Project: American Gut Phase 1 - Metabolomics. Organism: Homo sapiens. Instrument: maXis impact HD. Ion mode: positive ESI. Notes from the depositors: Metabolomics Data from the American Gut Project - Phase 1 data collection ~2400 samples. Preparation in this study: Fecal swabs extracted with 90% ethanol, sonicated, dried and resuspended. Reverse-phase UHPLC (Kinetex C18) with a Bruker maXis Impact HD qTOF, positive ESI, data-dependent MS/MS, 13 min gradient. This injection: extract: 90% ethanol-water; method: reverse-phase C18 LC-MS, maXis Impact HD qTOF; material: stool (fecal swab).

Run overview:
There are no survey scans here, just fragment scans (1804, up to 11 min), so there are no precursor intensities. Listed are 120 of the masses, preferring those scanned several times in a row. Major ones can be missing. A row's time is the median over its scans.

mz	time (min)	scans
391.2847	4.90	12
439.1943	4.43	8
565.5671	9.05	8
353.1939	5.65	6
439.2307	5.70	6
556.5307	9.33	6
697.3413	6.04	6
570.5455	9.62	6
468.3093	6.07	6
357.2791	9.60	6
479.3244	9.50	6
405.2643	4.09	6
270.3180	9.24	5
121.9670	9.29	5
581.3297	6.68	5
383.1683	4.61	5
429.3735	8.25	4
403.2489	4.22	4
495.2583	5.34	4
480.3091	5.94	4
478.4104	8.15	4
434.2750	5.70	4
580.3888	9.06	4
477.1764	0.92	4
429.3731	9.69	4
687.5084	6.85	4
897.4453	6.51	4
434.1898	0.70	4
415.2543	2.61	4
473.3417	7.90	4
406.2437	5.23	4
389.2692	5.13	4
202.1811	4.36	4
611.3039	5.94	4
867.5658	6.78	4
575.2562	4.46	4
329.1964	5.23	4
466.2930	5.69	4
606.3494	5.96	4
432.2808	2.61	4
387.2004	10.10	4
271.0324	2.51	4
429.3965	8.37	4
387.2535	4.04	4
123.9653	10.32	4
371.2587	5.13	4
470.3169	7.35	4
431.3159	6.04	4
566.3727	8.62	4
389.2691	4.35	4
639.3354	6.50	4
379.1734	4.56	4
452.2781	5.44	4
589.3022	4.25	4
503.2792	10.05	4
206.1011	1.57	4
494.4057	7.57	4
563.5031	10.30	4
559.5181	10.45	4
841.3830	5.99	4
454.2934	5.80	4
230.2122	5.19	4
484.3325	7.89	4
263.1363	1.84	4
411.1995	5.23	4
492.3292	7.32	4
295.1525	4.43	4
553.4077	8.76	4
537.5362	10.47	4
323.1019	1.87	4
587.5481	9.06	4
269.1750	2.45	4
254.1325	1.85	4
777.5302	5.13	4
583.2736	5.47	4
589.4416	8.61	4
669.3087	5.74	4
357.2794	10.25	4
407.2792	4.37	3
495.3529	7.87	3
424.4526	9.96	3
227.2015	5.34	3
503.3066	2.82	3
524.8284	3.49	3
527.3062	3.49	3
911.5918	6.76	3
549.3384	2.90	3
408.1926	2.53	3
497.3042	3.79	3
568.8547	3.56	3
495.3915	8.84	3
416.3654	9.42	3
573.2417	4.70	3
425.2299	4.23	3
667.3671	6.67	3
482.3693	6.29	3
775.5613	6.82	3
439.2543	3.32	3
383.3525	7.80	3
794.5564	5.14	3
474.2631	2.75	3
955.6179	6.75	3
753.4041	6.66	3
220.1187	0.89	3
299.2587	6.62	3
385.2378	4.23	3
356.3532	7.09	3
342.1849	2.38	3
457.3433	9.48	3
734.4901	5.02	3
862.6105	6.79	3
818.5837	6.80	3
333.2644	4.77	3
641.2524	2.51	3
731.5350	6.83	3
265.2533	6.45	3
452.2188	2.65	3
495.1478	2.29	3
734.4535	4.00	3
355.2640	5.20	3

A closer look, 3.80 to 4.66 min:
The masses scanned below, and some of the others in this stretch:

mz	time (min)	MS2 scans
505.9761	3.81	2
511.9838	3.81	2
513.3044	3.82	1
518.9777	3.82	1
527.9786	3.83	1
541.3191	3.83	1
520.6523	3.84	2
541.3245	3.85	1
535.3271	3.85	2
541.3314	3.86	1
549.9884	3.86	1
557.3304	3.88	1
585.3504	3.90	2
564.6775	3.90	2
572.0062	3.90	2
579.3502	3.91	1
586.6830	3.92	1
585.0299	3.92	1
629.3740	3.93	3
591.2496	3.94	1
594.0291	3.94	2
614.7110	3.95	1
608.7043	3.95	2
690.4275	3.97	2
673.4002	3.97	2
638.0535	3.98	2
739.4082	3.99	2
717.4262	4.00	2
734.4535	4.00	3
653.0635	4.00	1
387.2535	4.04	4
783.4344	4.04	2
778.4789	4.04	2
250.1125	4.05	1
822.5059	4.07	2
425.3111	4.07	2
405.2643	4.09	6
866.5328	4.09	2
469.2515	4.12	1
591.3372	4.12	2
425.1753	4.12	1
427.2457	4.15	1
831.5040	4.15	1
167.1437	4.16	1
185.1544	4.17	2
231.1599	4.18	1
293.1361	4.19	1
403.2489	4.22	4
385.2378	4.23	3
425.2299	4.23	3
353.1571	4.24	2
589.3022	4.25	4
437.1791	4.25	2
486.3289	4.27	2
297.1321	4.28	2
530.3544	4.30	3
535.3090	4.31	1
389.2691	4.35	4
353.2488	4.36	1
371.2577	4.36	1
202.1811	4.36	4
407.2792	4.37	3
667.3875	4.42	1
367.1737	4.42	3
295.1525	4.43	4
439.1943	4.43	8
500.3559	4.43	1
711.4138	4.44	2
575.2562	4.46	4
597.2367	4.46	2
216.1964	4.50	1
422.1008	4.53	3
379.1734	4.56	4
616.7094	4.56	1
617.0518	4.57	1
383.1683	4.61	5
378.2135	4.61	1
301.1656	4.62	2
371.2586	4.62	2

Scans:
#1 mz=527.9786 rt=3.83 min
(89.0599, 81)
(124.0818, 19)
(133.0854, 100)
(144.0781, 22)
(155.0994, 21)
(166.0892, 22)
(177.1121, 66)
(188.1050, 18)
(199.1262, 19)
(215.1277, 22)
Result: By mass alone: 89.0599 C4H9O2+. Commonly read as 89.0599 (polyethylene glycol unit), though other structures fit.

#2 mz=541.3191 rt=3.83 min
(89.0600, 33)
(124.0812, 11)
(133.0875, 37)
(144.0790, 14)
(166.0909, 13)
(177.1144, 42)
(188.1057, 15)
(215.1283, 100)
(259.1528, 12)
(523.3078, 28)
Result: Ion formula probably C32H45O7+. This scan alone may not settle the call.
Peaks:
- 215.1283 C11H19O4+
- 523.3078 C32H43O6+ loss of H2O

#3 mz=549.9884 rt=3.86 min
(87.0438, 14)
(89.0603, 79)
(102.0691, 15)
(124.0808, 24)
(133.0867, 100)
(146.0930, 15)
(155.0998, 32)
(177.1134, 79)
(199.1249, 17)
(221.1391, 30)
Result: By mass alone: 146.0930 C5H12N3O2+, 89.0603 C4H9O2+, 87.0438 C4H7O2+. Commonly read as 89.0603 (polyethylene glycol unit), though other structures fit.

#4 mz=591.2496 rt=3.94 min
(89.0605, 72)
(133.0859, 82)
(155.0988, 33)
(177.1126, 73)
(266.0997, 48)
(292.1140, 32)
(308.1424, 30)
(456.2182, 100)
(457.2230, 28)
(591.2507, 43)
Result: Ion C33H36FN2O7+, likely [M+H]+ of C33H35FN2O7; structure open. This scan alone may not settle the call.
Peaks:
- 155.0988 C8H12FN2+
- 266.0997 C17H13FNO+
- 591.2507 precursor

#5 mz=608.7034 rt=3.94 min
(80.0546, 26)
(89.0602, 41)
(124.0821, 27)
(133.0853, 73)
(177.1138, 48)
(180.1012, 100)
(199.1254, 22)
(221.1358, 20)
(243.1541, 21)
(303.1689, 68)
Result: By mass alone: 89.0602 C4H9O2+. Commonly read as 89.0602 (polyethylene glycol unit), though other structures fit.

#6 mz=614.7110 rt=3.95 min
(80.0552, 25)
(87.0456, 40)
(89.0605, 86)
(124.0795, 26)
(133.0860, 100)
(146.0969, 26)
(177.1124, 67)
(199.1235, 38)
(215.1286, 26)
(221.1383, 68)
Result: By mass alone: 146.0969 C10H12N+, 89.0605 C4H9O2+. Commonly read as 89.0605 (polyethylene glycol unit), though other structures fit.

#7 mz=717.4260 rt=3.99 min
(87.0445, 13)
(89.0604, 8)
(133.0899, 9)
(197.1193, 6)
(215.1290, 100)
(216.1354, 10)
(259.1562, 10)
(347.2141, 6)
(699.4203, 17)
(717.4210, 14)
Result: Ion C33H65O16+, likely [M+H]+ of C33H64O16; structure open. This scan alone may not settle the call.
Structure candidates for C33H64O16 [M+H]+, most likely first:
- O=C(O)CCCCCCCC(=O)OCCOCCOCCOCCOCCOCCOCCOCCOCCOCCOCCOCCO (in silico) 17%
- not listed 83%
Peaks:
- 87.0445 C4H7O2+
- 89.0604 C4H9O2+
- 215.1290 C11H19O4+
- 699.4203 C33H63O15+ loss of H2O
- 717.4210 precursor

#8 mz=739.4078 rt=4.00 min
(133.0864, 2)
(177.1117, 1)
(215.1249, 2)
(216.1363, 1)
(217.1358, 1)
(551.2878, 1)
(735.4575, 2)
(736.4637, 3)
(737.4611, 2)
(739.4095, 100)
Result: Elutes with scan 7, and the two masses fit one molecule, C33H64O16, as [M+H]+ there and [M+Na]+ here. So this ion is probably C33H64NaO16+.

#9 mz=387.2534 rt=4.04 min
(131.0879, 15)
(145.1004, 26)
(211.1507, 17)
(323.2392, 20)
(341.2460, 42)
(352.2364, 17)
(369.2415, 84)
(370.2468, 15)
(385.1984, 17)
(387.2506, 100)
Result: Losses from the precursor: CH2O2 + H2O to 323.2392.

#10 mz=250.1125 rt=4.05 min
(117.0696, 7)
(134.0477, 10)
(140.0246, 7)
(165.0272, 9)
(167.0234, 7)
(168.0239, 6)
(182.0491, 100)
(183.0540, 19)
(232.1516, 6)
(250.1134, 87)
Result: Ion formula probably C11H16N5S+. May be an in-source fragment.

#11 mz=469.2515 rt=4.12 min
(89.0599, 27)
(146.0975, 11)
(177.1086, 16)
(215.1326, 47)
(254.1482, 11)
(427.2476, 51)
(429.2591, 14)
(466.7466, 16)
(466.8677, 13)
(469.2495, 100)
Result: By mass alone: 146.0975 C10H12N+, 89.0599 C4H9O2+. Commonly read as 89.0599 (polyethylene glycol unit), though other structures fit.

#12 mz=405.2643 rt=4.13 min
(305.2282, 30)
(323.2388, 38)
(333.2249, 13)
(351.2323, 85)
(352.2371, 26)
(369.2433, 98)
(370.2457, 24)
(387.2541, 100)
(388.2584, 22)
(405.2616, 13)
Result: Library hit: 3a-7,12-diketo-cholanic-acid; C24H36O5; [M+H]+; CC(CCC(=O)O)C1CCC2C3C(=O)CC4CC(O)CCC4(C)C3CC(=O)C12C. (Steroids and steroid derivatives).
Peaks:
- 305.2282 C23H29+
- 323.2388 C23H31O+
- 351.2323 C24H31O2+ loss of 3 H2O
- 369.2433 C24H33O3+ loss of 2 H2O
- 387.2541 C24H35O4+ loss of H2O
- 405.2616 precursor

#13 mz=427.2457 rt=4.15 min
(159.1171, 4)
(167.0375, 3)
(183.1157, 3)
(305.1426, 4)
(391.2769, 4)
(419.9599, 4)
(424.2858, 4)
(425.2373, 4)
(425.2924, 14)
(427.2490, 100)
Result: Elutes with scan 12, and the two masses fit one molecule, C24H36O5, as [M+H]+ there and [M+Na]+ here. That would make the ion C24H36NaO5+.

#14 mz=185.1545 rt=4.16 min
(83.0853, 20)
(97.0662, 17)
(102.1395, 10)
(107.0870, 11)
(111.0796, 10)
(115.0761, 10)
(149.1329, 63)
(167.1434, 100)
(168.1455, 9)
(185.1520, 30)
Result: [M+H]+ of C11H20O2; probably gamma-Undecalactone, CCCCCCCC1CCC(=O)O1 or a near isomer. Likely class: Lactones.
Structure candidates for C11H20O2 [M+H]+, most likely first:
- gamma-Undecalactone, CCCCCCCC1CCC(=O)O1 13%
- CCCCCCC1(C)CCC(=O)O1 10%
- delta-Undecalactone, CCCCCCC1CCCC(=O)O1 10%
- 5-methyl-6-pentyloxan-2-one, CCCCCC1OC(=O)CCC1C 6%
- 9-Methyldecano-4-lactone, CC(C)CCCCC1CCC(=O)O1 5%
- not listed 56%
Peaks:
- 83.0853 C6H11+
- 115.0761 C6H11O2+ loss of C5H10
- 149.1329 C11H17+ loss of 2 H2O
- 167.1434 C11H19O+ loss of H2O

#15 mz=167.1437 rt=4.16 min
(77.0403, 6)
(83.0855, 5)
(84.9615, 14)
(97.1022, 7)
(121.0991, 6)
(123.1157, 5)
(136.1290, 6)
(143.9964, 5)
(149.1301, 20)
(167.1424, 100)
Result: Ion formula C11H19O+; adduct and structure open. This scan alone may not settle the call.

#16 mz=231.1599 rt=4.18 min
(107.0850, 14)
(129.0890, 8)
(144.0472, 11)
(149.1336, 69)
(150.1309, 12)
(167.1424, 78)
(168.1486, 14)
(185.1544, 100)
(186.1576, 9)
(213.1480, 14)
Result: Ion C12H23O4+, likely [M+H]+ of C12H22O4; structure open.
Peaks:
- 107.0850 C8H11+
- 149.1336 C11H17+
- 185.1544 C11H21O2+ loss of CH2O2

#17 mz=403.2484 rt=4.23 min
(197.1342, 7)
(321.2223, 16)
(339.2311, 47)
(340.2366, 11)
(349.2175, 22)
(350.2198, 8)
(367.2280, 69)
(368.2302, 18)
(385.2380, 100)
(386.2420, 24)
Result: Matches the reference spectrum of Dehydrocholic acid. Formula C24H34O5, ion [M+H]+, structure CC(CCC(=O)O)C1CCC2C3C(=O)CC4CC(=O)CCC4(C)C3CC(=O)C12C. Regioisomers cannot be ruled out by MS2. (Lipids and lipid-like molecules / Steroids and steroid derivatives).
Peaks:
- 197.1342 C15H17+
- 321.2223 C23H29O+
- 349.2175 C24H29O2+ loss of 3 H2O
- 367.2280 C24H31O3+ loss of 2 H2O
- 385.2380 C24H33O4+ loss of H2O

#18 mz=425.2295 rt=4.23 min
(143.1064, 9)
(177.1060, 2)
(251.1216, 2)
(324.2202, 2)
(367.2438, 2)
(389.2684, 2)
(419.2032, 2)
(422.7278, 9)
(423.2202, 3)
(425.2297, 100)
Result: Comes out with scan 17, and the two masses fit one molecule, C24H34O5, as [M+H]+ there and [M+Na]+ here. So this ion is probably C24H34NaO5+.

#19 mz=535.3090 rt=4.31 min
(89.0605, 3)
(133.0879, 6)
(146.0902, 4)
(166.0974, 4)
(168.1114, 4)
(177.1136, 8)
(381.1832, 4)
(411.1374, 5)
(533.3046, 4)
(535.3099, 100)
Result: Ion formula probably C24H48NaO11+. Another ion of the same compound would help confirm this.

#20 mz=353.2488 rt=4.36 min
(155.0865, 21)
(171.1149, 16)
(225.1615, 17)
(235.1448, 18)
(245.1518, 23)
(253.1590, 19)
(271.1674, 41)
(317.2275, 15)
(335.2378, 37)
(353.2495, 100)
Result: Ion formula C24H33O2+; adduct and structure open. This scan alone may not settle the call.

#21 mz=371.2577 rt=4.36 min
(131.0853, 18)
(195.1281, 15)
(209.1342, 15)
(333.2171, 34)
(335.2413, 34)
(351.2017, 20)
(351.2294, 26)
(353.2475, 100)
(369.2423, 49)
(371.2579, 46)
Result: Ion formula probably C24H35O3+.

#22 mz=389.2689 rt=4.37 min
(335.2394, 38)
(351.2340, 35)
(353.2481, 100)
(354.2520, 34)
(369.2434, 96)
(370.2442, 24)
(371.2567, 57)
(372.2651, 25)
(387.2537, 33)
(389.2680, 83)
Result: [M+H-H2O]+ of C24H38O5; probably 7-Ketodeoxycholic acid, CC(CCC(=O)O)C1CCC2C3C(=O)CC4CC(O)CCC4(C)C3CC(O)C12C or a near isomer.

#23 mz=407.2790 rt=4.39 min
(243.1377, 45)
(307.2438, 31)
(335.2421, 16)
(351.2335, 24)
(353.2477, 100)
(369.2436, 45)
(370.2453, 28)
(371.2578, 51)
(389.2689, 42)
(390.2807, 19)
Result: Comes out with scan 22, and the two masses fit one molecule, C24H38O5, as [M+H-H2O]+ there and [M+H]+ here. So this ion is probably C24H39O5+.

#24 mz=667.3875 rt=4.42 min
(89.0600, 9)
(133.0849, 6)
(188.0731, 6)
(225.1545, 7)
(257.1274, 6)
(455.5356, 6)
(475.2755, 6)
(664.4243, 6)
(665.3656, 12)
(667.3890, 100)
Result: Ion formula probably C30H60NaO14+. Another ion of the same compound would help confirm this.

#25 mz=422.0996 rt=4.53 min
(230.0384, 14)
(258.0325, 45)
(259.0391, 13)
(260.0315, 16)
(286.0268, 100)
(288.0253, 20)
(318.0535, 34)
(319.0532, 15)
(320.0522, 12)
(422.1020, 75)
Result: [M+H]+ of C20H20ClNO7, probably O-Des[2-aminoethyl]-O-carboxymethyl dehydroamlodipine, CCOC(=O)c1c(COCC(=O)O)nc(C)c(C(=O)OC)c1-c1ccccc1Cl. Likely class: Benzene and substituted derivatives.
Structure candidates for C20H20ClNO7 [M+H]+, most likely first:
- O-Des[2-aminoethyl]-O-carboxymethyl dehydroamlodipine, CCOC(=O)c1c(COCC(=O)O)nc(C)c(C(=O)OC)c1-c1ccccc1Cl 85%
- not listed 15%
Peaks:
- 230.0384 C13H9ClNO+
- 258.0325 C14H9ClNO2+
- 260.0315 C13H8O6+•
- 286.0268 C15H9ClNO3+
- 318.0535 C16H13ClNO4+
- 422.1020 precursor

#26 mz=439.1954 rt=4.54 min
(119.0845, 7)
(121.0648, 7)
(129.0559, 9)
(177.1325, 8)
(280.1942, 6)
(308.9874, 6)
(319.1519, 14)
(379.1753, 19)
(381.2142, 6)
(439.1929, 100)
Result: Losses from the precursor: C2H4O2 to 379.1753.

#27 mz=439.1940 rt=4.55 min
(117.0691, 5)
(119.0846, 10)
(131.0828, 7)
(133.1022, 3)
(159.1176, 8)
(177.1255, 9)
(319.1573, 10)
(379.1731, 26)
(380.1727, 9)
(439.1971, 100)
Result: Ion formula probably C20H32NaO9+.

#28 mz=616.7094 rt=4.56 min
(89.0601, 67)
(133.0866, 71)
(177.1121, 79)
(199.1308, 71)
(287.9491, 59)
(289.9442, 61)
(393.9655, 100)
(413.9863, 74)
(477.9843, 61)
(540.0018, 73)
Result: Reads as inorganic or metal-containing ion. This scan alone may not settle the call.

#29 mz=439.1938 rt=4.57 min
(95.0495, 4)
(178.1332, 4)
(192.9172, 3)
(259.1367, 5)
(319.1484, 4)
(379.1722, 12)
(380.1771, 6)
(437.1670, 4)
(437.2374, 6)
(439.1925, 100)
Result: By mass alone: 95.0495 C6H7O+.

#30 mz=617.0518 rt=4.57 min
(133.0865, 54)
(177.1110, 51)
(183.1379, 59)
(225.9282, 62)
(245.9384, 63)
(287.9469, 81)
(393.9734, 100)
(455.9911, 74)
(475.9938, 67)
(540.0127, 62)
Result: Reads as inorganic or metal-containing ion.

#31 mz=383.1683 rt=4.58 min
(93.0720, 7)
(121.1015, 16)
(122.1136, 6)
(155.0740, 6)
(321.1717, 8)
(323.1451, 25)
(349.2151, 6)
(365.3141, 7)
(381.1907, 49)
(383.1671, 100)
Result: Ion formula probably C17H28NaO8+. This scan alone may not settle the call.

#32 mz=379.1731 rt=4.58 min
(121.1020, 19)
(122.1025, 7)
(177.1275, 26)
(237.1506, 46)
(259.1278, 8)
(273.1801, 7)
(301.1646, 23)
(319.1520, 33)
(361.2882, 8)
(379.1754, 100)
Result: Ion formula probably C18H28NaO7+.

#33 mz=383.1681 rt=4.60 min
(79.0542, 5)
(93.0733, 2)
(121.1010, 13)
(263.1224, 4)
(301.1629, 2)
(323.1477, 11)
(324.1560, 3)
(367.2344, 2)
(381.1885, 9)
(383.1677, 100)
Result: Ion formula probably C17H28NaO8+.
Peaks:
- 79.0542 C6H7+
- 121.1010 C9H13+
- 301.1629 C13H26NaO6+ loss of C4H2O2
- 323.1477 C15H24NaO6+ loss of C2H4O2
- 383.1677 precursor

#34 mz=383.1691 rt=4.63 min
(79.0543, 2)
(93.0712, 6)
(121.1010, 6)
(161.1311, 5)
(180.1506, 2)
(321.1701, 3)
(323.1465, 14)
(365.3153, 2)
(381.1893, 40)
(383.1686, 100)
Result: Ion formula probably C17H28NaO8+. This scan alone may not settle the call.

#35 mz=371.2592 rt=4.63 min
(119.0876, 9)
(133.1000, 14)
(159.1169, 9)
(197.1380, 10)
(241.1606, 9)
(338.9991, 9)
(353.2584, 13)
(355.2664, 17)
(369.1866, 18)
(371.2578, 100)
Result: Ion formula probably C24H35O3+.

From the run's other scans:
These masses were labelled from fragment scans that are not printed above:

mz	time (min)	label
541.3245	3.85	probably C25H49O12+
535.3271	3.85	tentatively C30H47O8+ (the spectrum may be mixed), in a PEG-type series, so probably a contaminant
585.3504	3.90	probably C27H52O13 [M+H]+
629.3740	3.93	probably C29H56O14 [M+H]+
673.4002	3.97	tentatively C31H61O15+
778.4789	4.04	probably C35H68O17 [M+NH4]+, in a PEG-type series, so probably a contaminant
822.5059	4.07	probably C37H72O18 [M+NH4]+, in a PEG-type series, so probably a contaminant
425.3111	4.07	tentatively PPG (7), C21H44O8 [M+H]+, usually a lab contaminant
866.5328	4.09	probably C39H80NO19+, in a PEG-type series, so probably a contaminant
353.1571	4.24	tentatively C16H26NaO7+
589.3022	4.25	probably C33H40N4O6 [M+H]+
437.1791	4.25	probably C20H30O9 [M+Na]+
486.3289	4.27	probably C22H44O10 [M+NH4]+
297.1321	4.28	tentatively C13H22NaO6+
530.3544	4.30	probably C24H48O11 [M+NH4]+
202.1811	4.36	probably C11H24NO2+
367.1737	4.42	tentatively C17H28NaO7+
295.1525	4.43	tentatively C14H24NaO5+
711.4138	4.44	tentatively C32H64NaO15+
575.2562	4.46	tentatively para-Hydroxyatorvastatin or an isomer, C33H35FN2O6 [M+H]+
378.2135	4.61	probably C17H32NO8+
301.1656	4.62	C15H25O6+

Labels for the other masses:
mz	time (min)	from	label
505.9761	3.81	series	probably a PEG-type polymer or detergent, one of a series with steps of C2H4O
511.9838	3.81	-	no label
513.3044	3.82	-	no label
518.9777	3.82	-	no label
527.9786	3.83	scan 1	no label
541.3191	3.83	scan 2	tentatively C32H45O7+
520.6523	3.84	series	probably a PEG-type polymer or detergent, one of a series with steps of C2H4O
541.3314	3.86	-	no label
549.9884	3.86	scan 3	no label
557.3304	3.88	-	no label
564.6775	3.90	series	probably a PEG-type polymer or detergent, one of a series with steps of C2H4O
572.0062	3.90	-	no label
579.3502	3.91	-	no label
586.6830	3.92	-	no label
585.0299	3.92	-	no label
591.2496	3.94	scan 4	probably C33H35FN2O7 [M+H]+
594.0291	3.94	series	probably a PEG-type polymer or detergent, one of a series with steps of C2H4O
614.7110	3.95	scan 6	no label
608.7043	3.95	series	probably a PEG-type polymer or detergent, one of a series with steps of C2H4O
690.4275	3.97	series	probably a PEG-type polymer or detergent, one of a series with steps of C2H4O
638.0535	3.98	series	probably a PEG-type polymer or detergent, one of a series with steps of C2H4O
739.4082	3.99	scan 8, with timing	probably [M+Na]+ of the molecule that gives 717.4262 (C33H64O16)
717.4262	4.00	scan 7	probably C33H64O16 [M+H]+
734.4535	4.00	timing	probably [M+NH4]+ of the molecule that gives 717.4262 (C33H64O16)
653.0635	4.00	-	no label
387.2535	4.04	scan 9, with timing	probably [M+H-H2O]+ of the molecule that gives 405.2643 (putatively 3a-7,12-diketo-cholanic-acid)
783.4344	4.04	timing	probably [M+Na]+ of the molecule that gives 778.4789 (C35H68O17), in a PEG-type series, so probably a contaminant
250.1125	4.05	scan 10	tentatively C11H16N5S+
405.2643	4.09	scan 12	putatively 3a-7,12-diketo-cholanic-acid, C24H36O5 [M+H]+
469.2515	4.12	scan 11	no label
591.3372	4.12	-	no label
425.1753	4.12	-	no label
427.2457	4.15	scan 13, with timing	probably [M+Na]+ of the molecule that gives 405.2643 (putatively 3a-7,12-diketo-cholanic-acid)
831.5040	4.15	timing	probably [2M+Na]+ of the molecule that gives 405.2643 (putatively 3a-7,12-diketo-cholanic-acid)
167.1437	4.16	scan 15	probably C11H19O+
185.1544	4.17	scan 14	likely gamma-Undecalactone or an isomer, C11H20O2 [M+H]+
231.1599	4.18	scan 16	probably C12H22O4 [M+H]+
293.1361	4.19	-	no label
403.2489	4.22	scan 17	putatively Dehydrocholic acid, C24H34O5 [M+H]+
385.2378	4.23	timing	probably [M+H-H2O]+ of the molecule that gives 403.2489 (putatively Dehydrocholic acid)
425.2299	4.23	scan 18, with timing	probably [M+Na]+ of the molecule that gives 403.2489 (putatively Dehydrocholic acid)
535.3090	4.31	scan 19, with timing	probably [M+Na]+ of the molecule that gives 530.3544 (C24H48O11)
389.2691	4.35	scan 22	likely 7-Ketodeoxycholic acid or an isomer, C24H38O5 [M+H-H2O]+
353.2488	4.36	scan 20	probably C24H33O2+
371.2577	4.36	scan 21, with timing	probably [M+H-2H2O]+ of the molecule that gives 389.2691 (likely 7-Ketodeoxycholic acid or an isomer)
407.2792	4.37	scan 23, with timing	probably [M+H]+ of the molecule that gives 389.2691 (likely 7-Ketodeoxycholic acid or an isomer)
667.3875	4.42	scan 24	tentatively C30H60NaO14+
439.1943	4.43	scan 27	tentatively C20H32NaO9+
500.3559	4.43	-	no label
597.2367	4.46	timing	probably [M+Na]+ of the molecule that gives 575.2562 (tentatively para-Hydroxyatorvastatin or an isomer)
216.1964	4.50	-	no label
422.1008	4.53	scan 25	likely O-Des[2-aminoethyl]-O-carboxymethyl dehydroamlodipine, C20H20ClNO7 [M+H]+
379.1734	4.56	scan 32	tentatively C18H28NaO7+
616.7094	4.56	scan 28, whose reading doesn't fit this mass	no label
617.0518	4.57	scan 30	probably an inorganic or metal-containing ion
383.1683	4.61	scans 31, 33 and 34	tentatively C17H28NaO8+
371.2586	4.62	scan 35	tentatively C24H35O3+

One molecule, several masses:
- At 4.00 min, 3 masses probably come from one molecule, C33H64O16: 717.4262 [M+H]+, 739.4082 [M+Na]+ and 734.4535 [M+NH4]+.
- At 4.04 min, 2 masses probably come from one molecule, C35H68O17, in a PEG-type series, so probably a contaminant: 778.4789 [M+NH4]+ and 783.4344 [M+Na]+.
- At 4.09 min, 4 masses probably come from one molecule, putatively 3a-7,12-diketo-cholanic-acid (C24H36O5): 405.2643 [M+H]+, 427.2457 [M+Na]+, 387.2535 [M+H-H2O]+ and 831.5040 [2M+Na]+.
- At 4.22 min, 3 masses probably come from one molecule, putatively Dehydrocholic acid (C24H34O5): 403.2489 [M+H]+, 425.2299 [M+Na]+ and 385.2378 [M+H-H2O]+.
- At 4.30 min, 2 masses probably come from one molecule, C24H48O11: 530.3544 [M+NH4]+ and 535.3090 [M+Na]+.
- At 4.35 min, 3 masses probably come from one molecule, likely 7-Ketodeoxycholic acid or an isomer (C24H38O5): 389.2691 [M+H-H2O]+, 407.2792 [M+H]+ and 371.2577 [M+H-2H2O]+.
- At 4.46 min, 2 masses probably come from one molecule, tentatively para-Hydroxyatorvastatin or an isomer (C33H35FN2O6): 575.2562 [M+H]+ and 597.2367 [M+Na]+.